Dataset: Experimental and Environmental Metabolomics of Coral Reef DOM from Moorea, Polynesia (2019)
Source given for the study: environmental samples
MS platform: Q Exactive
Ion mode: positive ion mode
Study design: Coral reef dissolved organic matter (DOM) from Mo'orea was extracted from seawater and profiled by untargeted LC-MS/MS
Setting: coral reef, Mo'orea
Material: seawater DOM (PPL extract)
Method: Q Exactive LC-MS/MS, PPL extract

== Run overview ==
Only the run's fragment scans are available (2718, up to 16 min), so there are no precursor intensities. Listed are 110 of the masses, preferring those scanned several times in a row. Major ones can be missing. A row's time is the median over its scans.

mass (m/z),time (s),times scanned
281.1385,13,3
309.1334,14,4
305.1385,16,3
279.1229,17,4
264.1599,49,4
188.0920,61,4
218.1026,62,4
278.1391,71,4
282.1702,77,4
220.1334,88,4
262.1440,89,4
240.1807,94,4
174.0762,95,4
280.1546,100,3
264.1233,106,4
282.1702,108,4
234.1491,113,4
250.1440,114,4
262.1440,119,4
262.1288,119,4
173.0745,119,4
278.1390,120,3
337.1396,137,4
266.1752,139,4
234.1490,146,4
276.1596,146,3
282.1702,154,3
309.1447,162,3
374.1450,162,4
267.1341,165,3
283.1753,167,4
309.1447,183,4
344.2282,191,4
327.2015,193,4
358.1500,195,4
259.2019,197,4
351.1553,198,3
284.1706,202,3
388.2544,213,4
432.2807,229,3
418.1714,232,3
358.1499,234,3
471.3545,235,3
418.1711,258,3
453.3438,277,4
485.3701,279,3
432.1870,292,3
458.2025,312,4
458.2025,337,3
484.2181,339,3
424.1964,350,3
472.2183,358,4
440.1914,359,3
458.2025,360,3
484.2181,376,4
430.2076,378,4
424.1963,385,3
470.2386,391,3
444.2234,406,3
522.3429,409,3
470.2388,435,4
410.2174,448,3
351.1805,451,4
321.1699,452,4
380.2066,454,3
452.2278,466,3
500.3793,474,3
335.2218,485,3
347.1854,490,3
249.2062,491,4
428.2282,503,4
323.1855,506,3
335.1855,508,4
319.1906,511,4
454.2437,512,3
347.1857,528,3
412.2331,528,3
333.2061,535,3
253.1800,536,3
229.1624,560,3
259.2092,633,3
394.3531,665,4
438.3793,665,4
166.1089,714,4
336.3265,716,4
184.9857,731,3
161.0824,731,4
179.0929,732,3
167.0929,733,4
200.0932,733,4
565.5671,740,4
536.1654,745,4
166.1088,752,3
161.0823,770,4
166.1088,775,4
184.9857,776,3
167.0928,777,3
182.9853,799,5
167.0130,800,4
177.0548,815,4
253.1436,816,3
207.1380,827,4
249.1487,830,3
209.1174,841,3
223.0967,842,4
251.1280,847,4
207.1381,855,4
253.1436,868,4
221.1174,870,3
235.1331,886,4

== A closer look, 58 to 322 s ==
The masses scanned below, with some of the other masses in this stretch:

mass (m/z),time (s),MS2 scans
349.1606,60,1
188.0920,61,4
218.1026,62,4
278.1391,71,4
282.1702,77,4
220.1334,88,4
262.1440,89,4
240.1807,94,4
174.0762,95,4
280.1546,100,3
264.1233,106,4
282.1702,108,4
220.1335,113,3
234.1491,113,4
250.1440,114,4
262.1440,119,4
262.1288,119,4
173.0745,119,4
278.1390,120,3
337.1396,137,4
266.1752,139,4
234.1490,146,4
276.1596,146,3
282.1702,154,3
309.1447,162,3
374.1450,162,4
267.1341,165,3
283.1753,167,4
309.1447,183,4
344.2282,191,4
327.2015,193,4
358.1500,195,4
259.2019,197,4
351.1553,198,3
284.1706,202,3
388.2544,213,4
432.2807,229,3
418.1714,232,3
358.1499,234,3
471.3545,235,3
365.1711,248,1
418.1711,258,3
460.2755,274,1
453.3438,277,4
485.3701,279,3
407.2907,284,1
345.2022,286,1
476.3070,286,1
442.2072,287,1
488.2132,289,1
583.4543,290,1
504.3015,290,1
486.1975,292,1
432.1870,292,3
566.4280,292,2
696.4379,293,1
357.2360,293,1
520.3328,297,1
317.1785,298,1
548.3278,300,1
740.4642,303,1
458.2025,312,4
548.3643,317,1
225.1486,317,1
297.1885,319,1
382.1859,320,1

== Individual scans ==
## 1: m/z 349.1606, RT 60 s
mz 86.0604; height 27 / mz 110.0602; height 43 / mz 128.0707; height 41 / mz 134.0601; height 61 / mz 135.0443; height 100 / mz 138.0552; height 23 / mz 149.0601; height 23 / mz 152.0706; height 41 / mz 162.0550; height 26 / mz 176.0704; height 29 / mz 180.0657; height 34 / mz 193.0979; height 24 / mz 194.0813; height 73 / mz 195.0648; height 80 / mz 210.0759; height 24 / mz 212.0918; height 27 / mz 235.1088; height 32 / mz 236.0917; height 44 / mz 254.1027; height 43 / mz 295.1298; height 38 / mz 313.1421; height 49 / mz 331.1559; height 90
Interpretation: C14H25N2O8+; most likely C14H24N2O8 as [M+H]+. No structure assigned. (p = 0.90).
Peak assignments:
- 86.0604 C4H8NO+
- 110.0602 C6H8NO+
- 128.0707 C6H10NO2+
- 134.0601 C8H8NO+
- 135.0443 C8H7O2+
- 138.0552 C7H8NO2+
- 149.0601 C9H9O2+
- 152.0706 C8H10NO2+
- 162.0550 C9H8NO2+
- 176.0704 C10H10NO2+
- 180.0657 C9H10NO3+
- 212.0918 C10H14NO4+
- 235.1088 C12H15N2O3+
- 236.0917 C12H14NO4+
- 254.1027 C12H16NO5+
- 295.1298 C14H19N2O5+ (3 H2O lost)

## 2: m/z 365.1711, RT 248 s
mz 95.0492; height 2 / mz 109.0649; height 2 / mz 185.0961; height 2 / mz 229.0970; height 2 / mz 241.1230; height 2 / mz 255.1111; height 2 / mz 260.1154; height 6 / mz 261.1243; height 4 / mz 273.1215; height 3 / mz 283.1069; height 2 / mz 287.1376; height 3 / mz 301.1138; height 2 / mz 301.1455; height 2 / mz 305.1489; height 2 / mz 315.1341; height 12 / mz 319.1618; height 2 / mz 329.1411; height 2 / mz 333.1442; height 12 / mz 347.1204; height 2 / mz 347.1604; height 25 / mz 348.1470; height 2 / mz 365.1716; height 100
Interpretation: C18H25N2O6+; most likely C18H24N2O6 as [M+H]+. No structure assigned. (p = 0.85).
Peak assignments:
- 95.0492 C6H7O+
- 109.0649 C7H9O+
- 185.0961 C13H13O+
- 229.0970 C13H13N2O2+
- 241.1230 C16H17O2+
- 260.1154 C14H16N2O3+•
- 261.1243 C14H17N2O3+
- 273.1215 C12H19NO6+•
- 287.1376 C13H21NO6+•
- 315.1341 C17H19N2O4+
- 333.1442 C17H21N2O5+ (CH4O lost)
- 347.1604 C18H23N2O5+ (H2O lost)
- 365.1716 C18H25N2O6+ (precursor)

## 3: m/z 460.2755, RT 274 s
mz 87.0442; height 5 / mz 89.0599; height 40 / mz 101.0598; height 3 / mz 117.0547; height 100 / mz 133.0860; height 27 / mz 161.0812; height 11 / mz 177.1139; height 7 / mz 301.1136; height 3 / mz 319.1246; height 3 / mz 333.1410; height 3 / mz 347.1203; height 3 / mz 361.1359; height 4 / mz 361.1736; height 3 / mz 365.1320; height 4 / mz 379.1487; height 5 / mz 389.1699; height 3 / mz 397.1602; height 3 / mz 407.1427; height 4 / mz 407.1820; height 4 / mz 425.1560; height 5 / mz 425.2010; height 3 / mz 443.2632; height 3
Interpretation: [M+NH4]+ of C19H38O11, probably COC(=O)COCCOCCOCCOCCOCCOCCOCCOCCO. (p = 0.70). Class: Carboxylic acids and derivatives.
Peak assignments:
- 87.0442 C4H7O2+
- 89.0599 C4H9O2+
- 117.0547 C5H9O3+
- 133.0860 C6H13O3+
- 161.0812 C7H13O4+
Ranked candidates for C19H38O11 [M+NH4]+:
- COC(=O)COCCOCCOCCOCCOCCOCCOCCOCCO (70%)
- O=C(O)CCOCCOCCOCCOCCOCCOCCOCCOCCO (5%)
- not listed (25%)

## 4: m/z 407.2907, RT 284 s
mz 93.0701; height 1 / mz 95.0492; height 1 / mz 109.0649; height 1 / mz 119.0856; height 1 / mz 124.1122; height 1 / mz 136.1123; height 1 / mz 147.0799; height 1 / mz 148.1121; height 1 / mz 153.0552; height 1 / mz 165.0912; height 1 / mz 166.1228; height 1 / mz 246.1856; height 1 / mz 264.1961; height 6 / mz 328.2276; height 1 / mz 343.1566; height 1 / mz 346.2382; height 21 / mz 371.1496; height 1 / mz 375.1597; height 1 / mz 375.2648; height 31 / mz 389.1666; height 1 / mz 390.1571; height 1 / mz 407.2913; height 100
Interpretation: C23H39N2O4+; most likely C23H38N2O4 as [M+H]+. No structure assigned. (p = 0.86).
Peak assignments:
- 264.1961 C16H26NO2+
- 346.2382 C21H32NO3+ (C2H7NO lost)
- 375.2648 C22H35N2O3+ (CH4O lost)
- 407.2913 C23H39N2O4+ (precursor)

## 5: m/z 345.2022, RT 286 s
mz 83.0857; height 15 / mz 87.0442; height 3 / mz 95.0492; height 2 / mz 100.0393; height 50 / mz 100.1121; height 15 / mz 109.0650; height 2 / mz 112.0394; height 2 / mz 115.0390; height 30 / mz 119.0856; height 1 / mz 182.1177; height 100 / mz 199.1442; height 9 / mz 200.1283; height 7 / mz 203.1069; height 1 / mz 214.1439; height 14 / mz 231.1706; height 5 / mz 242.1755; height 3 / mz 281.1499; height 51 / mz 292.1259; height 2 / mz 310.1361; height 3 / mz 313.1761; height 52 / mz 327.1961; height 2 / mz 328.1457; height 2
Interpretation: [M+H]+ of C16H28N2O6, probably COC(=O)CCC(=O)NCCCCCCNC(=O)CCC(=O)OC. (p = 0.71).
Peak assignments:
- 83.0857 C6H11+
- 100.0393 C4H6NO2+
- 100.1121 C6H14N+
- 115.0390 C5H7O3+
- 182.1177 C10H16NO2+
- 199.1442 C10H19N2O2+
- 200.1283 C10H18NO3+
- 214.1439 C11H20NO3+
- 231.1706 C11H23N2O3+
- 281.1499 C14H21N2O4+
- 313.1761 C15H25N2O5+ (CH4O lost)
Ranked candidates for C16H28N2O6 [M+H]+:
- COC(=O)CCC(=O)NCCCCCCNC(=O)CCC(=O)OC (71%)
- not listed (29%)

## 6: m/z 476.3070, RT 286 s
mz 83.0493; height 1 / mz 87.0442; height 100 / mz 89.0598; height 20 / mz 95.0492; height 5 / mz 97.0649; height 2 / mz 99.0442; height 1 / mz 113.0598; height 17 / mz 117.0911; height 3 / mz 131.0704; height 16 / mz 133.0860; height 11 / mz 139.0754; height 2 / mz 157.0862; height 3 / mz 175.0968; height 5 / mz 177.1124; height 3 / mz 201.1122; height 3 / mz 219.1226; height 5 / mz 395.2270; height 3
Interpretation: [M+NH4]+ of C20H42O11, probably decaethylene glycol, OCCOCCOCCOCCOCCOCCOCCOCCOCCOCCO. (p = 0.73). Class: Organooxygen compounds.
Peak assignments:
- 87.0442 C4H7O2+
- 89.0598 C4H9O2+
- 95.0492 C6H7O+
- 113.0598 C6H9O2+
- 131.0704 C6H11O3+
- 133.0860 C6H13O3+
- 175.0968 C8H15O4+
- 219.1226 C10H19O5+
Ranked candidates for C20H42O11 [M+NH4]+:
- decaethylene glycol, OCCOCCOCCOCCOCCOCCOCCOCCOCCOCCO (73%)
- COC(COCCOCCOCCOCCOCCOCCOCCOCCO)OC (3%)
- not listed (24%)

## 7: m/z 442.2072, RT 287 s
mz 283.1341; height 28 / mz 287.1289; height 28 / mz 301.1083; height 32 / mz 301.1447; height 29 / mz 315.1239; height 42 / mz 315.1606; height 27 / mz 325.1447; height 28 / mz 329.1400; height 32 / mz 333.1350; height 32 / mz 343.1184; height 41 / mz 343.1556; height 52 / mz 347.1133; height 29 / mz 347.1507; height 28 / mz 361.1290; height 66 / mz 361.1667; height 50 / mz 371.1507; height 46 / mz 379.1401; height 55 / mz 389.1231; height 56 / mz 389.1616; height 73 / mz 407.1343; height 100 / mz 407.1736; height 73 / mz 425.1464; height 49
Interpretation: C21H32NO9+; most likely C21H28O9 as [M+NH4]+. No structure assigned.

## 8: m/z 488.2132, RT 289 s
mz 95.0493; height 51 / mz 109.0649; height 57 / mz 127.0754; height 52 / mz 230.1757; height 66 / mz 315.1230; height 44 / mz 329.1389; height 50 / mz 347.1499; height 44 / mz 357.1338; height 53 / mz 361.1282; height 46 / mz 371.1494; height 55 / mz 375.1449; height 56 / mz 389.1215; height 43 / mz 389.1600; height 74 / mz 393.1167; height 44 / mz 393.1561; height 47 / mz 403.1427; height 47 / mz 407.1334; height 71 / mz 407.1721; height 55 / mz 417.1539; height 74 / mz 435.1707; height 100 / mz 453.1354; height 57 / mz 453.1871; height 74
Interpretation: Composition C22H34NO11+; not identified further. (p = 0.99).
Peak assignments:
- 95.0493 C6H7O+
- 109.0649 C7H9O+
- 127.0754 C7H11O2+
- 230.1757 C12H24NO3+
- 329.1389 C19H21O5+
- 347.1499 C19H23O6+
- 357.1338 C20H21O6+
- 361.1282 C19H21O7+
- 371.1494 C21H23O6+
- 375.1449 C20H23O7+
- 389.1600 C21H25O7+
- 393.1561 C20H25O8+
- 407.1334 C20H23O9+
- 417.1539 C22H25O8+

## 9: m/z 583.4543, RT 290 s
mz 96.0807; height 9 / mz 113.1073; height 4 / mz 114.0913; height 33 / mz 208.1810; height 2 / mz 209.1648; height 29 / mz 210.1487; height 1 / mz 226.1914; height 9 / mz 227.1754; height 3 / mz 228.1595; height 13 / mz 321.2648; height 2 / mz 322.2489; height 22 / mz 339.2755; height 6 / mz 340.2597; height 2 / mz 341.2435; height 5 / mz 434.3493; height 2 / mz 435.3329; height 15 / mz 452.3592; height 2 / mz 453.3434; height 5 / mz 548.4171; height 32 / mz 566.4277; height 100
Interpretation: C30H59N6O5+; most likely C30H55N5O5 as [M+NH4]+. No structure assigned. (p = 0.73).
Peak assignments:
- 96.0807 C6H10N+
- 114.0913 C6H12NO+
- 209.1648 C12H21N2O+
- 226.1914 C12H24N3O+
- 228.1595 C12H22NO3+
- 322.2489 C18H32N3O2+
- 339.2755 C18H35N4O2+
- 341.2435 C18H33N2O4+
- 435.3329 C24H43N4O3+
- 453.3434 C24H45N4O4+
- 548.4171 C30H54N5O4+ (H2O + NH3 lost)
- 566.4277 C30H56N5O5+ (NH3 lost)
Ranked candidates for C30H55N5O5 [M+NH4]+:
- O=C1CCCCCNC(=O)CCCCCNC(=O)CCCCCNC(=O)CCCCCNC(=O)CCCCCN1 (49%)
- not listed (51%)

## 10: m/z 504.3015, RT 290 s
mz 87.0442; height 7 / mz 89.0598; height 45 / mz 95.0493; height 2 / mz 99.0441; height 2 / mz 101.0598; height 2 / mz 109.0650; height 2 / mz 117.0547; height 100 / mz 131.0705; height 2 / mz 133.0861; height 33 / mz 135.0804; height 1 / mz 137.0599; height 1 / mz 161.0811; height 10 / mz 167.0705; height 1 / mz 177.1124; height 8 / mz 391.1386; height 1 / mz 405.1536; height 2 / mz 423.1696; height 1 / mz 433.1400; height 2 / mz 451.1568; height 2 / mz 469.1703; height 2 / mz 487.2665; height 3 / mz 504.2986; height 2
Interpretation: [M+NH4]+ of C21H42O12, probably COC(=O)COCCOCCOCCOCCOCCOCCOCCOCCOCCO. (p = 0.77).
Peak assignments:
- 87.0442 C4H7O2+
- 89.0598 C4H9O2+
- 117.0547 C5H9O3+
- 133.0861 C6H13O3+
- 161.0811 C7H13O4+
- 177.1124 C8H17O4+
- 504.2986 C21H46NO12+ (precursor)
Ranked candidates for C21H42O12 [M+NH4]+:
- COC(=O)COCCOCCOCCOCCOCCOCCOCCOCCOCCO (77%)
- not listed (23%)

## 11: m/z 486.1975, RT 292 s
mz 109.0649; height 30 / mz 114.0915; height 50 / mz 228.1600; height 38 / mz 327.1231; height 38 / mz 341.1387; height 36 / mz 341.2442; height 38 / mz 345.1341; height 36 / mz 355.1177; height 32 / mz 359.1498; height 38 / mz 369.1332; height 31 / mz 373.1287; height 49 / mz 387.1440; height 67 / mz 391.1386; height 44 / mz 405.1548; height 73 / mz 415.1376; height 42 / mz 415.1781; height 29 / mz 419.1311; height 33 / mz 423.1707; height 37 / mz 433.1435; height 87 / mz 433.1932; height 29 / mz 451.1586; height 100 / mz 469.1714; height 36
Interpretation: Composition C22H32NO11+; not identified further. (p = 1.00).
Peak assignments:
- 109.0649 C7H9O+
- 228.1600 C12H22NO3+
- 327.1231 C19H19O5+
- 341.1387 C20H21O5+
- 345.1341 C19H21O6+
- 355.1177 C20H19O6+
- 359.1498 C20H23O6+
- 369.1332 C21H21O6+
- 373.1287 C20H21O7+
- 387.1440 C21H23O7+
- 391.1386 C20H23O8+
- 405.1548 C21H25O8+
- 469.1714 C22H29O11+ (NH3 lost)

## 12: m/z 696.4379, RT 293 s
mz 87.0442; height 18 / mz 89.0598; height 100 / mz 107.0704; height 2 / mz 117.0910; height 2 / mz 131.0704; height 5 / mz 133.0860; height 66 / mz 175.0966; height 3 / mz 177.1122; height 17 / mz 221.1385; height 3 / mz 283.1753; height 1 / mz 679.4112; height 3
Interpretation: [M+NH4]+ of C30H62O16, probably HO-PEG15-OH, OCCOCCOCCOCCOCCOCCOCCOCCOCCOCCOCCOCCOCCOCCOCCO. (p = 0.89). Class: Organooxygen compounds.
Peak assignments:
- 87.0442 C4H7O2+
- 89.0598 C4H9O2+
- 131.0704 C6H11O3+
- 133.0860 C6H13O3+
- 177.1122 C8H17O4+
Ranked candidates for C30H62O16 [M+NH4]+:
- HO-PEG15-OH, OCCOCCOCCOCCOCCOCCOCCOCCOCCOCCOCCOCCOCCOCCOCCO (89%)
- not listed (11%)

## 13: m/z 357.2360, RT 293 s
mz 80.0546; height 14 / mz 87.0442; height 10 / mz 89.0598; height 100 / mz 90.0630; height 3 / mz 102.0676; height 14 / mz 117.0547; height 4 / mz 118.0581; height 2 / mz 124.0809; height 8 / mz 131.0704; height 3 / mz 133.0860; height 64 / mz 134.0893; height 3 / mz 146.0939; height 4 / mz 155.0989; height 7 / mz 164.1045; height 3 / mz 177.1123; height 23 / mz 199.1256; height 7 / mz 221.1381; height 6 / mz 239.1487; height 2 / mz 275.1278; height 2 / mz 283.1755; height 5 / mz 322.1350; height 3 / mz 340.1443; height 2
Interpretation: By mass alone: 133.0860 C6H13O3+, 89.0598 C4H9O2+, 87.0442 C4H7O2+. Often a marker: 133.0860 (polyethylene glycol unit), 89.0598 (polyethylene glycol unit); isomers are possible.

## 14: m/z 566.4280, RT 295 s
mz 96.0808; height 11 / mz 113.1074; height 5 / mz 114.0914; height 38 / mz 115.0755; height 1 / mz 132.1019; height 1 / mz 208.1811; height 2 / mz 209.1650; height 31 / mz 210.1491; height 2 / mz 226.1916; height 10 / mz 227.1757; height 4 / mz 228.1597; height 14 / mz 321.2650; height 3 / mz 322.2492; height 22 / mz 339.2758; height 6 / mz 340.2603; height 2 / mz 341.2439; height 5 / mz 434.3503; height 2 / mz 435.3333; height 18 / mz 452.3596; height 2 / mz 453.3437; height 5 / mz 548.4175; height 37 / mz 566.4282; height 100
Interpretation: Appears at about the same time as scan 9, and the two masses fit one molecule, C30H55N5O5, as [M+NH4]+ there and [M+H]+ here. [M+H]+ of C30H55N5O5; best candidate, uncertain: O=C1CCCCCNC(=O)CCCCCNC(=O)CCCCCNC(=O)CCCCCNC(=O)CCCCCN1. (p = 0.58).
Peak assignments:
- 96.0808 C6H10N+
- 113.1074 C6H13N2+
- 114.0914 C6H12NO+
- 208.1811 C12H22N3+
- 209.1650 C12H21N2O+
- 226.1916 C12H24N3O+
- 227.1757 C12H23N2O2+
- 228.1597 C12H22NO3+
- 321.2650 C18H33N4O+
- 322.2492 C18H32N3O2+
- 339.2758 C18H35N4O2+
- 340.2603 C18H34N3O3+
- 341.2439 C18H33N2O4+
- 434.3503 C24H44N5O2+
- 435.3333 C24H43N4O3+
- 452.3596 C24H46N5O3+
- 453.3437 C24H45N4O4+
- 548.4175 C30H54N5O4+ (H2O lost)
- 566.4282 C30H56N5O5+ (precursor)
Ranked candidates for C30H55N5O5 [M+H]+:
- O=C1CCCCCNC(=O)CCCCCNC(=O)CCCCCNC(=O)CCCCCNC(=O)CCCCCN1 (58%)
- not listed (42%)

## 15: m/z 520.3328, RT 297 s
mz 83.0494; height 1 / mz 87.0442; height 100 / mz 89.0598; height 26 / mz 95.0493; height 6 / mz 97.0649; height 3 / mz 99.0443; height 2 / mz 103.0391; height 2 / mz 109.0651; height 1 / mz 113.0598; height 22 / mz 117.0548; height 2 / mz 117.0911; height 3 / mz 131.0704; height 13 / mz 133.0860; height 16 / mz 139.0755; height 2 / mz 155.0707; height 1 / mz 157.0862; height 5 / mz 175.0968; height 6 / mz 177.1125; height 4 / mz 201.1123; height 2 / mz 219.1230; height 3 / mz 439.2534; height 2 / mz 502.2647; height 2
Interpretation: [M+NH4]+ of C22H46O12, probably undecaethylene glycol, OCCOCCOCCOCCOCCOCCOCCOCCOCCOCCOCCO. (p = 0.71). Class: Organooxygen compounds.
Peak assignments:
- 87.0442 C4H7O2+
- 89.0598 C4H9O2+
- 95.0493 C6H7O+
- 113.0598 C6H9O2+
- 131.0704 C6H11O3+
- 133.0860 C6H13O3+
- 157.0862 C8H13O3+
- 175.0968 C8H15O4+
- 177.1125 C8H17O4+
Ranked candidates for C22H46O12 [M+NH4]+:
- undecaethylene glycol, OCCOCCOCCOCCOCCOCCOCCOCCOCCOCCOCCO (71%)
- not listed (29%)

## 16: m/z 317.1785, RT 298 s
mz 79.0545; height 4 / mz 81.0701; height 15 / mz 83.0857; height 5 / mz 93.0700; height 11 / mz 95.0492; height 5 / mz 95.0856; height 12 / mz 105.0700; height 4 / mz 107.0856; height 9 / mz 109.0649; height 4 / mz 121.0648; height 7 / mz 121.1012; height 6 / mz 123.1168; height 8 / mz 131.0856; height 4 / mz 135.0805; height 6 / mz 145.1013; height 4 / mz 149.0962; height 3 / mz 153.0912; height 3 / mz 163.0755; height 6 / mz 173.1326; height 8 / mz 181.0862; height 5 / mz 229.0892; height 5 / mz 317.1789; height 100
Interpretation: Ranked ion formulas (unconfirmed): C16H29O4S+ 0.53. If right, neutral C16H28O4S, [M+H]+. Under C16H29O4S+: fragment formulas: 229.0892 C11H17O3S+, 181.0862 C10H13O3+, 173.1326 C13H17+, 163.0755 C10H11O2+, 153.0912 C9H13O2+, 149.0962 C10H13O+, 145.1013 C11H13+, 135.0805 C9H11O+, 131.0856 C10H11+, 123.1168 C9H15+, 121.1012 C9H13+, 121.0648 C8H9O+, 109.0649 C7H9O+, 107.0856 C8H11+, 105.0700 C8H9+, 95.0856 C7H11+, 95.0492 C6H7O+, 93.0700 C7H9+, 83.0857 C6H11+, 81.0701 C6H9+, 79.0545 C6H7+.

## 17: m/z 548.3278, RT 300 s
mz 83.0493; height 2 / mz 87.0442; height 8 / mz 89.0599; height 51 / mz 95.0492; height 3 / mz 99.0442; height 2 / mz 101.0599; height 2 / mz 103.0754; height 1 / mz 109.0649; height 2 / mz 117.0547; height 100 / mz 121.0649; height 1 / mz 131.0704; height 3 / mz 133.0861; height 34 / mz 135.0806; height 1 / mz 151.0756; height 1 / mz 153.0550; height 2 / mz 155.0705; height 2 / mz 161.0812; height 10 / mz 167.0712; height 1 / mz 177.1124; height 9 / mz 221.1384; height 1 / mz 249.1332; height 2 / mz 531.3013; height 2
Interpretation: [M+NH4]+ of C23H46O13, probably COC(=O)COCCOCCOCCOCCOCCOCCOCCOCCOCCOCCO. (p = 0.72). Class: Carboxylic acids and derivatives.
Peak assignments:
- 87.0442 C4H7O2+
- 89.0599 C4H9O2+
- 117.0547 C5H9O3+
- 133.0861 C6H13O3+
- 161.0812 C7H13O4+
- 177.1124 C8H17O4+
Ranked candidates for C23H46O13 [M+NH4]+:
- COC(=O)COCCOCCOCCOCCOCCOCCOCCOCCOCCOCCO (72%)
- O=C(O)CCOCCOCCOCCOCCOCCOCCOCCOCCOCCOCCO (4%)
- not listed (24%)

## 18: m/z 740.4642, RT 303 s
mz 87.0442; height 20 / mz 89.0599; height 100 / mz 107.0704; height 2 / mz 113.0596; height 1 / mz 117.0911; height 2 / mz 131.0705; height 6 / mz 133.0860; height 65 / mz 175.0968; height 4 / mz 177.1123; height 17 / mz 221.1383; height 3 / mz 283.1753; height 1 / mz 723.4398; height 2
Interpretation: [M+NH4]+ of C32H66O17, probably HO-PEG16-OH, OCCOCCOCCOCCOCCOCCOCCOCCOCCOCCOCCOCCOCCOCCOCCOCCO. (p = 0.84). Class: Organooxygen compounds.
Peak assignments:
- 87.0442 C4H7O2+
- 89.0599 C4H9O2+
- 131.0705 C6H11O3+
- 133.0860 C6H13O3+
- 177.1123 C8H17O4+
Ranked candidates for C32H66O17 [M+NH4]+:
- HO-PEG16-OH, OCCOCCOCCOCCOCCOCCOCCOCCOCCOCCOCCOCCOCCOCCOCCOCCO (84%)
- not listed (16%)

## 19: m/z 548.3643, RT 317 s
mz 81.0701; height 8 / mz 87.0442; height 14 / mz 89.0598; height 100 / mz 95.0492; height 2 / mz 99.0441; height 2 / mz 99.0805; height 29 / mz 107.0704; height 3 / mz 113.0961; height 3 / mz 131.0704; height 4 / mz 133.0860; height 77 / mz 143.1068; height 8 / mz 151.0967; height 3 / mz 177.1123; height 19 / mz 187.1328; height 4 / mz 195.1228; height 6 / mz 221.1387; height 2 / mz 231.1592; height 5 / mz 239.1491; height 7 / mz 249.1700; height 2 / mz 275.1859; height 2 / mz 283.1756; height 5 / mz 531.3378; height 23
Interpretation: C24H54NO12+; most likely C24H50O12 as [M+NH4]+. No structure assigned. (p = 0.99).
Peak assignments:
- 81.0701 C6H9+
- 87.0442 C4H7O2+
- 89.0598 C4H9O2+
- 99.0805 C6H11O+
- 131.0704 C6H11O3+
- 133.0860 C6H13O3+
- 143.1068 C8H15O2+
- 177.1123 C8H17O4+
- 195.1228 C8H19O5+
- 231.1592 C12H23O4+
- 239.1491 C10H23O6+
- 283.1756 C12H27O7+
- 531.3378 C24H51O12+ (NH3 lost)

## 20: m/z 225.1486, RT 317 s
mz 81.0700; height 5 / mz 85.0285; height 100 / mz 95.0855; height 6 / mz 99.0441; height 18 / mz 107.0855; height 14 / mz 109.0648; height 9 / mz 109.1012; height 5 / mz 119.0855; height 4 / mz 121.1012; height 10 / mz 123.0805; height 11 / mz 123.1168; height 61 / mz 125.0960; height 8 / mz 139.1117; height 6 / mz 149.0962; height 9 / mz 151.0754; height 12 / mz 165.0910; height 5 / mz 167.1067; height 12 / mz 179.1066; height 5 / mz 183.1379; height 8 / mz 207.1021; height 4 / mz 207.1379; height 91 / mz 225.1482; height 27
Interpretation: Composition C13H21O3+; not identified further. (p = 1.00).
Peak assignments:
- 81.0700 C6H9+
- 85.0285 C4H5O2+
- 95.0855 C7H11+
- 99.0441 C5H7O2+
- 107.0855 C8H11+
- 109.0648 C7H9O+
- 109.1012 C8H13+
- 119.0855 C9H11+
- 121.1012 C9H13+
- 123.0805 C8H11O+
- 123.1168 C9H15+
- 125.0960 C8H13O+
- 139.1117 C9H15O+ (C4H6O2 lost)
- 149.0962 C10H13O+ (C3H8O2 lost)
- 151.0754 C9H11O2+ (C4H10O lost)
- 165.0910 C10H13O2+ (C3H8O lost)
- 167.1067 C10H15O2+ (C3H6O lost)
- 179.1066 C11H15O2+ (C2H6O lost)
- 183.1379 C11H19O2+ (C2H2O lost)
- 207.1379 C13H19O2+ (H2O lost)
- 225.1482 C13H21O3+ (precursor)

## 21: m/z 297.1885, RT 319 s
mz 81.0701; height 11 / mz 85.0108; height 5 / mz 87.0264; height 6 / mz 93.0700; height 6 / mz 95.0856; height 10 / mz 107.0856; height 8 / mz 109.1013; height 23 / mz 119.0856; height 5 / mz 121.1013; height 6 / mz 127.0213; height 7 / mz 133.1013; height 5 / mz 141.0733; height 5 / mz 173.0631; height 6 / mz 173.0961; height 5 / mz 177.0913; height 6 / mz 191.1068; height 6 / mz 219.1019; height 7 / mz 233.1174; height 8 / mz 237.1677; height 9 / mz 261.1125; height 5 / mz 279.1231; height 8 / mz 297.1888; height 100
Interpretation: Ranked ion formulas (unconfirmed): C17H29O2S+ 0.45. Mass differences fit C2H4O2 to 237.1677. By mass alone: 133.1013 C10H13+, 121.1013 C9H13+, 119.0856 C9H11+, 109.1013 C8H13+, 107.0856 C8H11+, 95.0856 C7H11+, 93.0700 C7H9+, 81.0701 C6H9+.

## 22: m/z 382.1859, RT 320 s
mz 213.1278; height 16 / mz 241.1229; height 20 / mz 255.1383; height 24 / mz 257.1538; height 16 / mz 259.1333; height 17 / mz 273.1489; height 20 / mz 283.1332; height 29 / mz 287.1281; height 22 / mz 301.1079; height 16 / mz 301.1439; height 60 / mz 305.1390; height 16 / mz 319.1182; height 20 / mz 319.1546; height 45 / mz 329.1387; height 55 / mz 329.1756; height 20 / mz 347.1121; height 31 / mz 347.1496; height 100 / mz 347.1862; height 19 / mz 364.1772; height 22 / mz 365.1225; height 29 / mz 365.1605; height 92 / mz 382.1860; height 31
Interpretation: Composition C19H28NO7+; not identified further. (p = 1.00).
Peak assignments:
- 213.1278 C15H17O+
- 241.1229 C16H17O2+
- 255.1383 C17H19O2+
- 257.1538 C17H21O2+
- 259.1333 C16H19O3+
- 273.1489 C17H21O3+
- 283.1332 C18H19O3+
- 287.1281 C17H19O4+
- 301.1079 C17H17O5+
- 301.1439 C18H21O4+
- 305.1390 C17H21O5+ (C2H7NO2 lost)
- 319.1182 C17H19O6+
- 319.1546 C18H23O5+ (CH5NO2 lost)
- 329.1387 C19H21O5+ (2 H2O + NH3 lost)
- 347.1496 C19H23O6+ (H2O + NH3 lost)
- 365.1605 C19H25O7+ (NH3 lost)
- 382.1860 C19H28NO7+ (precursor)

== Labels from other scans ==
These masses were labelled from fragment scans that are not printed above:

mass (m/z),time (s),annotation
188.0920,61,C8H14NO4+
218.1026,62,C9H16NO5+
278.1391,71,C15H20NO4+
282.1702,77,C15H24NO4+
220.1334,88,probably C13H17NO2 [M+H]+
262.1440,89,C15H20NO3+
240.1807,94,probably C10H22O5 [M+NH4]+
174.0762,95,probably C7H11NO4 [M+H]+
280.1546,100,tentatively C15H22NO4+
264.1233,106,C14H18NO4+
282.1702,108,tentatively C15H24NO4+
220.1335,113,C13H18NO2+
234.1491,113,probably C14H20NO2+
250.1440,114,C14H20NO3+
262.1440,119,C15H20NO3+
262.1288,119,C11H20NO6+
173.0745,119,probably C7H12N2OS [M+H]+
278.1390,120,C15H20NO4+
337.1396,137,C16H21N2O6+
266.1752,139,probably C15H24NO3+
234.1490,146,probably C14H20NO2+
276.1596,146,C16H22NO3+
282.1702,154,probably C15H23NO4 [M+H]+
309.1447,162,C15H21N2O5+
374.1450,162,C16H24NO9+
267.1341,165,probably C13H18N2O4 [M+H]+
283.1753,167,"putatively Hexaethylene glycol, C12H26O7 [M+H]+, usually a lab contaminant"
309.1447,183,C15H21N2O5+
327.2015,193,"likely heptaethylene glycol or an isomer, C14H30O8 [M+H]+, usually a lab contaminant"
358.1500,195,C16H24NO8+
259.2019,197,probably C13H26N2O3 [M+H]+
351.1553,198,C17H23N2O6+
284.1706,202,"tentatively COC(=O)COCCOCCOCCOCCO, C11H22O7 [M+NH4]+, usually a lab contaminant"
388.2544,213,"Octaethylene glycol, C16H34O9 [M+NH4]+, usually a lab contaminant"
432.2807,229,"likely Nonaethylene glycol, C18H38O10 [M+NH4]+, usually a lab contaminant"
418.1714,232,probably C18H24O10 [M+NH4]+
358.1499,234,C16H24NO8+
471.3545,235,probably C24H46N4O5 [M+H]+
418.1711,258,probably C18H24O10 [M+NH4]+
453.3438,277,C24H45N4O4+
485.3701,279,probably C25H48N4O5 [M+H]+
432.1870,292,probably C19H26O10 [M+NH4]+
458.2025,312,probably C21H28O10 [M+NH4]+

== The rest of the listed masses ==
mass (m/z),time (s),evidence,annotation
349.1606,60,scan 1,probably C14H24N2O8 [M+H]+
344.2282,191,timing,"probably [M+NH4]+ of the molecule that gives 327.2015 (likely heptaethylene glycol or an isomer), usually a lab contaminant"
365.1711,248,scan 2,probably C18H24N2O6 [M+H]+
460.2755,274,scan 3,"likely COC(=O)COCCOCCOCCOCCOCCOCCOCCOCCO, C19H38O11 [M+NH4]+, usually a lab contaminant"
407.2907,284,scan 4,probably C23H38N2O4 [M+H]+
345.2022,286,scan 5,"likely COC(=O)CCC(=O)NCCCCCCNC(=O)CCC(=O)OC, C16H28N2O6 [M+H]+, usually a lab contaminant"
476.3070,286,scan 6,"likely decaethylene glycol, C20H42O11 [M+NH4]+, usually a lab contaminant"
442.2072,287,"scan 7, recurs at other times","probably C21H28O9 [M+NH4]+ (perhaps background, or a peak's tail)"
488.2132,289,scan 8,C22H34NO11+
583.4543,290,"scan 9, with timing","probably [M+NH4]+ of the molecule that gives 566.4280 (C30H55N5O5), usually a lab contaminant"
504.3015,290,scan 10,"likely COC(=O)COCCOCCOCCOCCOCCOCCOCCOCCOCCO, C21H42O12 [M+NH4]+, usually a lab contaminant"
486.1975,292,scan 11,C22H32NO11+
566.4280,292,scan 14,"tentatively O=C1CCCCCNC(=O)CCCCCNC(=O)CCCCCNC(=O)CCCCCNC(=O)CCCCCN1, C30H55N5O5 [M+H]+, usually a lab contaminant"
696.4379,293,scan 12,"likely HO-PEG15-OH, C30H62O16 [M+NH4]+, usually a lab contaminant"
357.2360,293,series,"likely a PEG-type polymer or detergent, one of a series 44.026 Da apart in neutral mass"
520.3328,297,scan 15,"likely undecaethylene glycol, C22H46O12 [M+NH4]+, usually a lab contaminant"
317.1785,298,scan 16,not assigned
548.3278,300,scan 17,"likely COC(=O)COCCOCCOCCOCCOCCOCCOCCOCCOCCOCCO, C23H46O13 [M+NH4]+, usually a lab contaminant"
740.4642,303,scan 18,"likely HO-PEG16-OH, C32H66O17 [M+NH4]+, usually a lab contaminant"
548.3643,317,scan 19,"probably C24H50O12 [M+NH4]+, in a PEG-type series, so probably a contaminant"
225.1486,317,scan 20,C13H21O3+
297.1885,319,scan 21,not assigned
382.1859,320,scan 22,C19H28NO7+

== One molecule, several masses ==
- At 193 s, 2 masses probably come from one molecule, likely heptaethylene glycol or an isomer (C14H30O8), usually a lab contaminant: 327.2015 [M+H]+ and 344.2282 [M+NH4]+.
- At 292 s, 2 masses probably come from one molecule, tentatively O=C1CCCCCNC(=O)CCCCCNC(=O)CCCCCNC(=O)CCCCCNC(=O)CCCCCN1 (C30H55N5O5), usually a lab contaminant: 566.4280 [M+H]+ and 583.4543 [M+NH4]+.